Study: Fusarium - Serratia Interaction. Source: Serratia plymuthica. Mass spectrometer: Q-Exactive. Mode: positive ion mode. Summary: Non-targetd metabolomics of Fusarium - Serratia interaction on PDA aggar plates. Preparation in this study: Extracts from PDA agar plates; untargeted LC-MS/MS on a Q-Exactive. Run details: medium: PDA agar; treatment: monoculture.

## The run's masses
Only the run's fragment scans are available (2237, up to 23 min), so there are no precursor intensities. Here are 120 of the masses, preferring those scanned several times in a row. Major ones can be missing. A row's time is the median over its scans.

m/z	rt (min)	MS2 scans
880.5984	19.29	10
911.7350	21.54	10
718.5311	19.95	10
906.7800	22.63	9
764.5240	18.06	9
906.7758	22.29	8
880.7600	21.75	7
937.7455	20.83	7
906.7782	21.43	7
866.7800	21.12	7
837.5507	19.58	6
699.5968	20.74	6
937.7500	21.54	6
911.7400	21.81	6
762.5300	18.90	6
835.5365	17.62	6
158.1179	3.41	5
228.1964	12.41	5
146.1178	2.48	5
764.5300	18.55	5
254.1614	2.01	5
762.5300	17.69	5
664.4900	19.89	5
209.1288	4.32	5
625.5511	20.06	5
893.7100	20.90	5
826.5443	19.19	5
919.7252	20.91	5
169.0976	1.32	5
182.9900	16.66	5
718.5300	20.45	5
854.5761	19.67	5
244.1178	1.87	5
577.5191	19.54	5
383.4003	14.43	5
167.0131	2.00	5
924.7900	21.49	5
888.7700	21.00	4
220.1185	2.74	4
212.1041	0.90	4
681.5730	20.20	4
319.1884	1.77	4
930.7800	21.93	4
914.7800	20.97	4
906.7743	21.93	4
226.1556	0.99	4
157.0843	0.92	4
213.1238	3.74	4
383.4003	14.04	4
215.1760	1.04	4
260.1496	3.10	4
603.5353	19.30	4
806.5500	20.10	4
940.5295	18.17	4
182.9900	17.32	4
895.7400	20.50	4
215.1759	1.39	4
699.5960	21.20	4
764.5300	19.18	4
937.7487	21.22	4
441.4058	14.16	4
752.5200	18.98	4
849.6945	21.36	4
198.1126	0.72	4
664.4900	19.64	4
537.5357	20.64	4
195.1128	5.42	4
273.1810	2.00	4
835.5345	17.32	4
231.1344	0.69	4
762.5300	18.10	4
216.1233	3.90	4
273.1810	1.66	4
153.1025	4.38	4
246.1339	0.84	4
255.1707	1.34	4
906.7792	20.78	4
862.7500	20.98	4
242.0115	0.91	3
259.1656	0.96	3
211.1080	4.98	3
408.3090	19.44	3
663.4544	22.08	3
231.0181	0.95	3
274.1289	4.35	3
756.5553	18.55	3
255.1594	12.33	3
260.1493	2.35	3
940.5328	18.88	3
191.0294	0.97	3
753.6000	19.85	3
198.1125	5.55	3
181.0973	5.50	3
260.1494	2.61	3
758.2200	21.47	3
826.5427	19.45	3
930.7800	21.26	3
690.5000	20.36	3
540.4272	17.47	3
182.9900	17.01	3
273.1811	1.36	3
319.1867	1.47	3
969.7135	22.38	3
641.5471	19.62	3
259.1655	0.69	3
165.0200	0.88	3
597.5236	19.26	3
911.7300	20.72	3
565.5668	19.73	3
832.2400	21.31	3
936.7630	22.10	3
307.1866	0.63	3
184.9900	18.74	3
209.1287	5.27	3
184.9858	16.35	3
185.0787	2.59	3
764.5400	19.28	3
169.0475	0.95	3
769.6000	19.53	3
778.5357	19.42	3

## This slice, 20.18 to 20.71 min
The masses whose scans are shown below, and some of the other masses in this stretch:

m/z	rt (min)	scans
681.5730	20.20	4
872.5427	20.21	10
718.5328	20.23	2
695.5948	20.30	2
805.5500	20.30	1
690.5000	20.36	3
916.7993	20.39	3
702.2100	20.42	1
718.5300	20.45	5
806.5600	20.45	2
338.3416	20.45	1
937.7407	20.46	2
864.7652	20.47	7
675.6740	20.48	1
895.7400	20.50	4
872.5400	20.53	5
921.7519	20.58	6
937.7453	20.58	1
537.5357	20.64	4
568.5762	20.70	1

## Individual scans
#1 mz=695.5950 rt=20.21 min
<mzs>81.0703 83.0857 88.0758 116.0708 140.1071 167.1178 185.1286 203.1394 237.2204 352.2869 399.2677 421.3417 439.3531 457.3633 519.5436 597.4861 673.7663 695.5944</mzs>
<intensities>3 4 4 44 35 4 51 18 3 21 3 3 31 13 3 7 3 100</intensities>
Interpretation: Low-mass fragments fit 116.0708 C5H10NO2+, 88.0758 C4H10NO+, 83.0857 C6H11+, 81.0703 C6H9+. Ranked ion formulas (unconfirmed): C41H79N2O6+, score 0.27. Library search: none.

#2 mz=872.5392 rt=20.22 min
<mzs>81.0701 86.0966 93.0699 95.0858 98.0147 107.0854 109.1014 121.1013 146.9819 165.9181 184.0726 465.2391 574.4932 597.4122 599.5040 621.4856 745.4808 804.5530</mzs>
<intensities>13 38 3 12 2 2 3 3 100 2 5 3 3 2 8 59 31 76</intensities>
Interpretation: Low-mass fragments fit 95.0858 C7H11+, 86.0966 C5H12N+, 81.0701 C6H9+. Formula: undetermined. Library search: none.

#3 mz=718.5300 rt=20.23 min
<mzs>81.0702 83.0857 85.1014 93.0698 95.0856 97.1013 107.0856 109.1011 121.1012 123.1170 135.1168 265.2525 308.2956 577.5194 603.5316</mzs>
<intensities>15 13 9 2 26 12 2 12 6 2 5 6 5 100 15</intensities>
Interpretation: Low-mass fragments fit 135.1168 C10H15+, 121.1012 C9H13+, 109.1011 C8H13+, 97.1013 C7H13+, 95.0856 C7H11+, 85.1014 C6H13+, 83.0857 C6H11+, 81.0702 C6H9+. Ranked ion formulas (unconfirmed): C42H72NO8+, score 0.15. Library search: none.

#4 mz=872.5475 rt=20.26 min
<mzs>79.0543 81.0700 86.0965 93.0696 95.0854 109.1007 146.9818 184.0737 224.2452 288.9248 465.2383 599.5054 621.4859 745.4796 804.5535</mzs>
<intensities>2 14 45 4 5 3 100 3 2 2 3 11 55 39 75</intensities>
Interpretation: Low-mass fragments fit 95.0854 C7H11+, 86.0965 C5H12N+, 81.0700 C6H9+. Formula: undetermined. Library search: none.

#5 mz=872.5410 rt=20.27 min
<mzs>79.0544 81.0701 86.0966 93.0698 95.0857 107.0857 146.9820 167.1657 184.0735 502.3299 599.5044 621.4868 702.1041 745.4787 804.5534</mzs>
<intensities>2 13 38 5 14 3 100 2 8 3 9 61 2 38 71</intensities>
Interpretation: Low-mass fragments fit 95.0857 C7H11+, 86.0966 C5H12N+, 81.0701 C6H9+. Formula: undetermined. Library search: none.

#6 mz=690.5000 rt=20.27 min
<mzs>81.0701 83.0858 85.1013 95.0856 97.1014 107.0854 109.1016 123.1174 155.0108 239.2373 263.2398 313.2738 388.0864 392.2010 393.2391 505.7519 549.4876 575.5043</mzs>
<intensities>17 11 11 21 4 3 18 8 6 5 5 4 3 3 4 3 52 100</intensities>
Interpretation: Low-mass fragments fit 123.1174 C9H15+, 109.1016 C8H13+, 95.0856 C7H11+, 85.1013 C6H13+, 83.0858 C6H11+, 81.0701 C6H9+. Formula: undetermined. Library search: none.

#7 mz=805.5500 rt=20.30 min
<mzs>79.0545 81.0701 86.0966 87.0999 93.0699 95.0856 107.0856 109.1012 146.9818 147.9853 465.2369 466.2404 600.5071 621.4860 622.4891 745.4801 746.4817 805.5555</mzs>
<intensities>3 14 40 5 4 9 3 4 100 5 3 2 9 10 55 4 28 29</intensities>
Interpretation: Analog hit: PC 36:4 | [M+Na]+ | delta +0.9952 | +N -CH. That gives C43H79N2O8P ([M+Na]+). The formula is firmer than the structure.
Peaks:
- 79.0545 C6H7+
- 81.0701 C6H9+
- 86.0966 C5H12N+
- 93.0699 C7H9+
- 95.0856 C7H11+
- 107.0856 C8H11+
- 109.1012 C8H13+
- 146.9818 C2H5NaO4P+
- 745.4801 C41H71NaO8P+ (C2H8N2 lost)
- 805.5555 C43H79N2NaO8P+ precursor

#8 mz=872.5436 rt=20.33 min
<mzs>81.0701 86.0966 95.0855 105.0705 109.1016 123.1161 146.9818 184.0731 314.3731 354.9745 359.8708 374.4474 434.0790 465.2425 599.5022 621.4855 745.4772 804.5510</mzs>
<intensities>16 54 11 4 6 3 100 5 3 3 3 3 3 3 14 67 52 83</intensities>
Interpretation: Low-mass fragments fit 109.1016 C8H13+, 95.0855 C7H11+, 86.0966 C5H12N+, 81.0701 C6H9+. Formula: undetermined. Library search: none.

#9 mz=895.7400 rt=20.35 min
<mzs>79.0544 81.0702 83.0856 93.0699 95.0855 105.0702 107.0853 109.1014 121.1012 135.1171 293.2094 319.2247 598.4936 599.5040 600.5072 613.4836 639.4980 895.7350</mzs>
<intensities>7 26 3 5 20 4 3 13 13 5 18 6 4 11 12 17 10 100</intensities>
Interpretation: Tentative composition C55H100NaO7+.
Peaks:
- 79.0544 C6H7+
- 81.0702 C6H9+
- 83.0856 C6H11+
- 93.0699 C7H9+
- 95.0855 C7H11+
- 105.0702 C8H9+
- 107.0853 C8H11+
- 109.1014 C8H13+
- 121.1012 C9H13+
- 135.1171 C10H15+
- 293.2094 C16H30NaO3+
- 319.2247 C18H32NaO3+
- 639.4980 C39H68NaO5+
- 895.7350 C55H100NaO7+ precursor

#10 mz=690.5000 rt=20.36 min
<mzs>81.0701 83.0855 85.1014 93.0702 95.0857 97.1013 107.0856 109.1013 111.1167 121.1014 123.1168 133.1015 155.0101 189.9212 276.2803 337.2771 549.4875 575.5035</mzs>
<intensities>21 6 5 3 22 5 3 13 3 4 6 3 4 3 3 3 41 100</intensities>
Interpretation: Low-mass fragments fit 123.1168 C9H15+, 109.1013 C8H13+, 97.1013 C7H13+, 95.0857 C7H11+, 83.0855 C6H11+, 81.0701 C6H9+. Ranked ion formulas (unconfirmed): C37H74NO6P2+, score 0.36. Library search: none.

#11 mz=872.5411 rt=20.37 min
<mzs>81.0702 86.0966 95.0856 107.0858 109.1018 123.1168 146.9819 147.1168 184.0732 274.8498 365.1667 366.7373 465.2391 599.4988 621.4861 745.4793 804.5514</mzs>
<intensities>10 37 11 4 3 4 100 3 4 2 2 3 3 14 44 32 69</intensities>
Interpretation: Low-mass fragments fit 95.0856 C7H11+, 86.0966 C5H12N+, 81.0702 C6H9+. Formula: undetermined. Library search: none.

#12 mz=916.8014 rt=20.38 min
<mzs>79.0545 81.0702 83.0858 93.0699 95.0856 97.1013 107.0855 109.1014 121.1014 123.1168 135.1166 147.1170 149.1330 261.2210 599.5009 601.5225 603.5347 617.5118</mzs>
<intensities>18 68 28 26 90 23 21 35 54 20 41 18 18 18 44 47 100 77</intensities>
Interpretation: Tentative composition C57H106NO7+.
Peaks:
- 79.0545 C6H7+
- 81.0702 C6H9+
- 83.0858 C6H11+
- 93.0699 C7H9+
- 95.0856 C7H11+
- 97.1013 C7H13+
- 107.0855 C8H11+
- 109.1014 C8H13+
- 121.1014 C9H13+
- 123.1168 C9H15+
- 135.1166 C10H15+
- 147.1170 C11H15+
- 149.1330 C11H17+
- 261.2210 C18H29O+
- 599.5009 C39H67O4+
- 601.5225 C39H69O4+
- 603.5347 C39H71O4+
- 617.5118 C39H69O5+

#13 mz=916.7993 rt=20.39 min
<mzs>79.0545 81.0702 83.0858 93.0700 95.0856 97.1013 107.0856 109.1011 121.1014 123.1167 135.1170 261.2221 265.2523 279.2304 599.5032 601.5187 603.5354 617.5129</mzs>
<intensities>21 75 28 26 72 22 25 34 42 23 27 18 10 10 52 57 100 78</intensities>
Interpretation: Tentative composition C57H106NO7+.
Peaks:
- 79.0545 C6H7+
- 81.0702 C6H9+
- 83.0858 C6H11+
- 93.0700 C7H9+
- 95.0856 C7H11+
- 97.1013 C7H13+
- 107.0856 C8H11+
- 109.1011 C8H13+
- 121.1014 C9H13+
- 123.1167 C9H15+
- 135.1170 C10H15+
- 261.2221 C18H29O+
- 265.2523 C18H33O+
- 279.2304 C18H31O2+
- 599.5032 C39H67O4+
- 601.5187 C39H69O4+
- 603.5354 C39H71O4+
- 617.5129 C39H69O5+

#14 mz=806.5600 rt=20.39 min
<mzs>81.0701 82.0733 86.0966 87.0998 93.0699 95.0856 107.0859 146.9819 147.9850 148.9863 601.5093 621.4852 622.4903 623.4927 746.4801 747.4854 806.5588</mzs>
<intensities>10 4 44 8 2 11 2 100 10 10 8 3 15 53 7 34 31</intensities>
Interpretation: Likely the lipid PC 36:4 (C44H80NO8P, [M+Na]+). What was isolated is the M+2 isotope of that ion. Estimated probability 0.74.

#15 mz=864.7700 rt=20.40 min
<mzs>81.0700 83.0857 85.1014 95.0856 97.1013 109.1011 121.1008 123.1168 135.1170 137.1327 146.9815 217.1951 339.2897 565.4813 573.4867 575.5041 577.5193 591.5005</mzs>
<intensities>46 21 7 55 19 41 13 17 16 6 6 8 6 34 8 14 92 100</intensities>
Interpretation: Tentative composition C53H102NO7+.
Peaks:
- 81.0700 C6H9+
- 83.0857 C6H11+
- 85.1014 C6H13+
- 95.0856 C7H11+
- 97.1013 C7H13+
- 109.1011 C8H13+
- 121.1008 C9H13+
- 123.1168 C9H15+
- 135.1170 C10H15+
- 137.1327 C10H17+
- 217.1951 C16H25+
- 339.2897 C21H39O3+
- 565.4813 C35H65O5+
- 575.5041 C37H67O4+
- 577.5193 C37H69O4+
- 591.5005 C37H67O5+

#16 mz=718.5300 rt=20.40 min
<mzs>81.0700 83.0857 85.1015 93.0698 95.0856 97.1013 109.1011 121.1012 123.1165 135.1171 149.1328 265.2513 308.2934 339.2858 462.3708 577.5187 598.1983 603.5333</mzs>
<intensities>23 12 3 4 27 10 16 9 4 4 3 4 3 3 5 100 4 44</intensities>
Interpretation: Low-mass fragments fit 121.1012 C9H13+, 109.1011 C8H13+, 97.1013 C7H13+, 95.0856 C7H11+, 83.0857 C6H11+, 81.0700 C6H9+. Ranked ion formulas (unconfirmed): C42H72NO8+, score 0.17. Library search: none.

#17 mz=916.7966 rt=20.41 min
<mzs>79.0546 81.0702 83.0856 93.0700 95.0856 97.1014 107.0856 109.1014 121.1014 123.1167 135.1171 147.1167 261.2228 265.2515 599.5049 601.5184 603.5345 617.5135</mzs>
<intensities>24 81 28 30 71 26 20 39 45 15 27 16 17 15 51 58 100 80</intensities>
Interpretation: Tentative composition C57H106NO7+.
Peaks:
- 79.0546 C6H7+
- 81.0702 C6H9+
- 83.0856 C6H11+
- 93.0700 C7H9+
- 95.0856 C7H11+
- 97.1014 C7H13+
- 107.0856 C8H11+
- 109.1014 C8H13+
- 121.1014 C9H13+
- 123.1167 C9H15+
- 135.1171 C10H15+
- 147.1167 C11H15+
- 261.2228 C18H29O+
- 265.2515 C18H33O+
- 599.5049 C39H67O4+
- 601.5184 C39H69O4+
- 603.5345 C39H71O4+
- 617.5135 C39H69O5+

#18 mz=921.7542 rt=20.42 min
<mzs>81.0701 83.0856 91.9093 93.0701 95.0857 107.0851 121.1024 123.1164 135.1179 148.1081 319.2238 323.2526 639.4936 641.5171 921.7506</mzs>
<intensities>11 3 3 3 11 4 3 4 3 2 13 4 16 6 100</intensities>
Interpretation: Tentative composition C57H102NaO7+.
Peaks:
- 81.0701 C6H9+
- 83.0856 C6H11+
- 93.0701 C7H9+
- 95.0857 C7H11+
- 107.0851 C8H11+
- 123.1164 C9H15+
- 135.1179 C10H15+
- 319.2238 C18H32NaO3+
- 639.4936 C39H68NaO5+
- 641.5171 C41H69O5+
- 921.7506 C57H102NaO7+ precursor

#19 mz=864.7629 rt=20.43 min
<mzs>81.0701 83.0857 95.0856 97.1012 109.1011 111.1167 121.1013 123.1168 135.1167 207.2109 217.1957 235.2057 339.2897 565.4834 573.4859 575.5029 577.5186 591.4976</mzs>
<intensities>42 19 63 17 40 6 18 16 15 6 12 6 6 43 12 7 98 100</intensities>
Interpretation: Tentative composition C53H102NO7+.
Peaks:
- 81.0701 C6H9+
- 83.0857 C6H11+
- 95.0856 C7H11+
- 97.1012 C7H13+
- 109.1011 C8H13+
- 111.1167 C8H15+
- 121.1013 C9H13+
- 123.1168 C9H15+
- 135.1167 C10H15+
- 207.2109 C15H27+
- 217.1957 C16H25+
- 235.2057 C16H27O+
- 339.2897 C21H39O3+
- 565.4834 C35H65O5+
- 575.5029 C37H67O4+
- 577.5186 C37H69O4+
- 591.4976 C37H67O5+

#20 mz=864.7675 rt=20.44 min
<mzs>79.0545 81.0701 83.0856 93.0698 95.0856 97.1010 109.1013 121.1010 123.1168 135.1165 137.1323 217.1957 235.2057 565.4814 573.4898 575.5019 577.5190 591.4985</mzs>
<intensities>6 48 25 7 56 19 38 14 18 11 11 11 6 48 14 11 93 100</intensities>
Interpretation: Tentative composition C53H102NO7+.
Peaks:
- 79.0545 C6H7+
- 81.0701 C6H9+
- 83.0856 C6H11+
- 93.0698 C7H9+
- 95.0856 C7H11+
- 97.1010 C7H13+
- 109.1013 C8H13+
- 121.1010 C9H13+
- 123.1168 C9H15+
- 135.1165 C10H15+
- 137.1323 C10H17+
- 217.1957 C16H25+
- 235.2057 C16H27O+
- 565.4814 C35H65O5+
- 575.5019 C37H67O4+
- 577.5190 C37H69O4+
- 591.4985 C37H67O5+

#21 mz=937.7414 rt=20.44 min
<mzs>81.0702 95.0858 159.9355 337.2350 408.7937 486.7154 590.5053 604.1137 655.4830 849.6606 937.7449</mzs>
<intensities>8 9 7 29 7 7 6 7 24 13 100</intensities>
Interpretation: Tentative composition C57H102NaO8+. This scan alone may not settle the call. Estimated probability 0.66.
Peaks:
- 81.0702 C6H9+
- 95.0858 C7H11+
- 337.2350 C18H34NaO4+
- 590.5053 C39H67NaO2+•
- 849.6606 C52H90NaO7+ (C5H12O lost)
- 937.7449 C57H102NaO8+ precursor

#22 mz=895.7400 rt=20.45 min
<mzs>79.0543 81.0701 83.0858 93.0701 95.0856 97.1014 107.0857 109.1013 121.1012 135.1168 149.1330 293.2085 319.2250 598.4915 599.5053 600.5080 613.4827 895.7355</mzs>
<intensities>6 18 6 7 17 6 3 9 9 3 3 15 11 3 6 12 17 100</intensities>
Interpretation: Tentative composition C55H100NaO7+.
Peaks:
- 79.0543 C6H7+
- 81.0701 C6H9+
- 83.0858 C6H11+
- 93.0701 C7H9+
- 95.0856 C7H11+
- 97.1014 C7H13+
- 107.0857 C8H11+
- 109.1013 C8H13+
- 121.1012 C9H13+
- 135.1168 C10H15+
- 149.1330 C11H17+
- 293.2085 C16H30NaO3+
- 319.2250 C18H32NaO3+
- 598.4915 C37H67NaO4+•
- 895.7355 C55H100NaO7+ precursor

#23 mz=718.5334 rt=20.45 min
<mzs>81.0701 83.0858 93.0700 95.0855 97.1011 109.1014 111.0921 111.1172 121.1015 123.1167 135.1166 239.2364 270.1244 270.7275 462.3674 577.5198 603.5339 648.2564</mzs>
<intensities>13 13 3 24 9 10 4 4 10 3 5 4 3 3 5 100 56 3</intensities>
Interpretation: Low-mass fragments fit 121.1015 C9H13+, 109.1014 C8H13+, 97.1011 C7H13+, 95.0855 C7H11+, 83.0858 C6H11+, 81.0701 C6H9+. Formula: undetermined. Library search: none.

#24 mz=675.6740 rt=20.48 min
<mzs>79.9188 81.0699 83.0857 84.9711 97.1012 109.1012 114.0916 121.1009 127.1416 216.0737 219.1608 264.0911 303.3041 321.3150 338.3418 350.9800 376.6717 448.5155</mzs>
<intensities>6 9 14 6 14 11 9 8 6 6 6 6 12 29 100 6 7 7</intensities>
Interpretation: Tentatively the lipid FA 22:1 amide (C22H43NO, [2M+H]+). Another ion of the same compound would help confirm this. Estimated probability 0.73.
Peaks:
- 81.0699 C6H9+
- 83.0857 C6H11+
- 97.1012 C7H13+
- 109.1012 C8H13+
- 114.0916 C6H12NO+
- 121.1009 C9H13+
- 303.3041 C22H39+
- 321.3150 C22H41O+
- 338.3418 C22H44NO+

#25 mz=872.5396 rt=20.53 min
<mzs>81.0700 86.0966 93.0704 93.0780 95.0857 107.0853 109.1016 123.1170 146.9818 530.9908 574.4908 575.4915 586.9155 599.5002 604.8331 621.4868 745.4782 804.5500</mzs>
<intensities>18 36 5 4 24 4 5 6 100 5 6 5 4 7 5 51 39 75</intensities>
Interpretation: Low-mass fragments fit 123.1170 C9H15+, 109.1016 C8H13+, 95.0857 C7H11+, 86.0966 C5H12N+, 81.0700 C6H9+. Formula: undetermined. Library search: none.

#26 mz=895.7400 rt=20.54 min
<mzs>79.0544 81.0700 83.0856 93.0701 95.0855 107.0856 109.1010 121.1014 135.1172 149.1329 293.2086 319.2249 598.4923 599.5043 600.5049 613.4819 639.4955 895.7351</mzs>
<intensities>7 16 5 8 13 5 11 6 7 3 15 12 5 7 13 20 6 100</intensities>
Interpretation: Tentative composition C55H100NaO7+.
Peaks:
- 79.0544 C6H7+
- 81.0700 C6H9+
- 83.0856 C6H11+
- 93.0701 C7H9+
- 95.0855 C7H11+
- 107.0856 C8H11+
- 109.1010 C8H13+
- 121.1014 C9H13+
- 135.1172 C10H15+
- 149.1329 C11H17+
- 293.2086 C16H30NaO3+
- 319.2249 C18H32NaO3+
- 598.4923 C37H67NaO4+•
- 639.4955 C39H68NaO5+
- 895.7351 C55H100NaO7+ precursor

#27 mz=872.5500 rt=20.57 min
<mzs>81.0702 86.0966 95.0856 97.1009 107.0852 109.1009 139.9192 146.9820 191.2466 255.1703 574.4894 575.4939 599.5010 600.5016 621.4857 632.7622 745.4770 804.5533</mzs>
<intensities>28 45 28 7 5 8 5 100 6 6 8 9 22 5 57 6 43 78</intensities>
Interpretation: Low-mass fragments fit 109.1009 C8H13+, 107.0852 C8H11+, 97.1009 C7H13+, 95.0856 C7H11+, 86.0966 C5H12N+, 81.0702 C6H9+. Formula: undetermined. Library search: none.

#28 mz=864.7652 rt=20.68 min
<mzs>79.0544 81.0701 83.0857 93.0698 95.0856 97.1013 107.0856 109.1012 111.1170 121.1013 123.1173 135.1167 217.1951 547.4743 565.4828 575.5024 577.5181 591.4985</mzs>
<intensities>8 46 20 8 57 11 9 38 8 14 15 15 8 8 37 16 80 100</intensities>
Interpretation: Tentative composition C53H102NO7+.
Peaks:
- 79.0544 C6H7+
- 81.0701 C6H9+
- 83.0857 C6H11+
- 93.0698 C7H9+
- 95.0856 C7H11+
- 97.1013 C7H13+
- 107.0856 C8H11+
- 109.1012 C8H13+
- 111.1170 C8H15+
- 121.1013 C9H13+
- 123.1173 C9H15+
- 135.1167 C10H15+
- 217.1951 C16H25+
- 547.4743 C35H63O4+
- 565.4828 C35H65O5+
- 575.5024 C37H67O4+
- 577.5181 C37H69O4+
- 591.4985 C37H67O5+

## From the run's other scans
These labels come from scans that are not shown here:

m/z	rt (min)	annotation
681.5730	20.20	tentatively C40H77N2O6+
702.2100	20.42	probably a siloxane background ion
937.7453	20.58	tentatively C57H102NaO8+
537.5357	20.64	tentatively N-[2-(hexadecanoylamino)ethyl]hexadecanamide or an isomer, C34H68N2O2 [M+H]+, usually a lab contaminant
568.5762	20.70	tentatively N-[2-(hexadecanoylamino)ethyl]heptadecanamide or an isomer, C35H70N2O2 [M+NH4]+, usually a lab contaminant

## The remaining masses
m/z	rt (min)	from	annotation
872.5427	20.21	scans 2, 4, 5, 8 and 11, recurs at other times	no label (perhaps background, or a peak's tail)
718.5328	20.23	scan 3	no label
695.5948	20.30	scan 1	no label
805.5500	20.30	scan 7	probably C43H79N2O8P [M+Na]+
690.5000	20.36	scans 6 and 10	no label
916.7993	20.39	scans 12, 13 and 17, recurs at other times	tentatively C57H106NO7+ (perhaps background, or a peak's tail)
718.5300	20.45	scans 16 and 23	no label
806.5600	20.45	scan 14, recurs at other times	perhaps an isotope peak of C44H80NNaO8P+ (perhaps background, or a peak's tail)
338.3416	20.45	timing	probably [M+H]+ of the molecule that gives 675.6740 (tentatively FA 22:1 amide), usually a lab contaminant
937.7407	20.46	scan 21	tentatively C57H102NaO8+
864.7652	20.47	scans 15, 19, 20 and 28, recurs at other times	tentatively C53H102NO7+ (perhaps background, or a peak's tail)
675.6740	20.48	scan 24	tentatively FA 22:1 amide, C22H43NO [2M+H]+, usually a lab contaminant
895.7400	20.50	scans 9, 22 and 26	tentatively C55H100NaO7+
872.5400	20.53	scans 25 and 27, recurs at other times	no label (perhaps background, or a peak's tail)
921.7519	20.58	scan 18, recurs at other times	tentatively C57H102NaO7+ (perhaps background, or a peak's tail)

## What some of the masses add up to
- At 20.48 min, 2 masses probably come from one molecule, tentatively FA 22:1 amide (C22H43NO), usually a lab contaminant: 675.6740 [2M+H]+ and 338.3416 [M+H]+.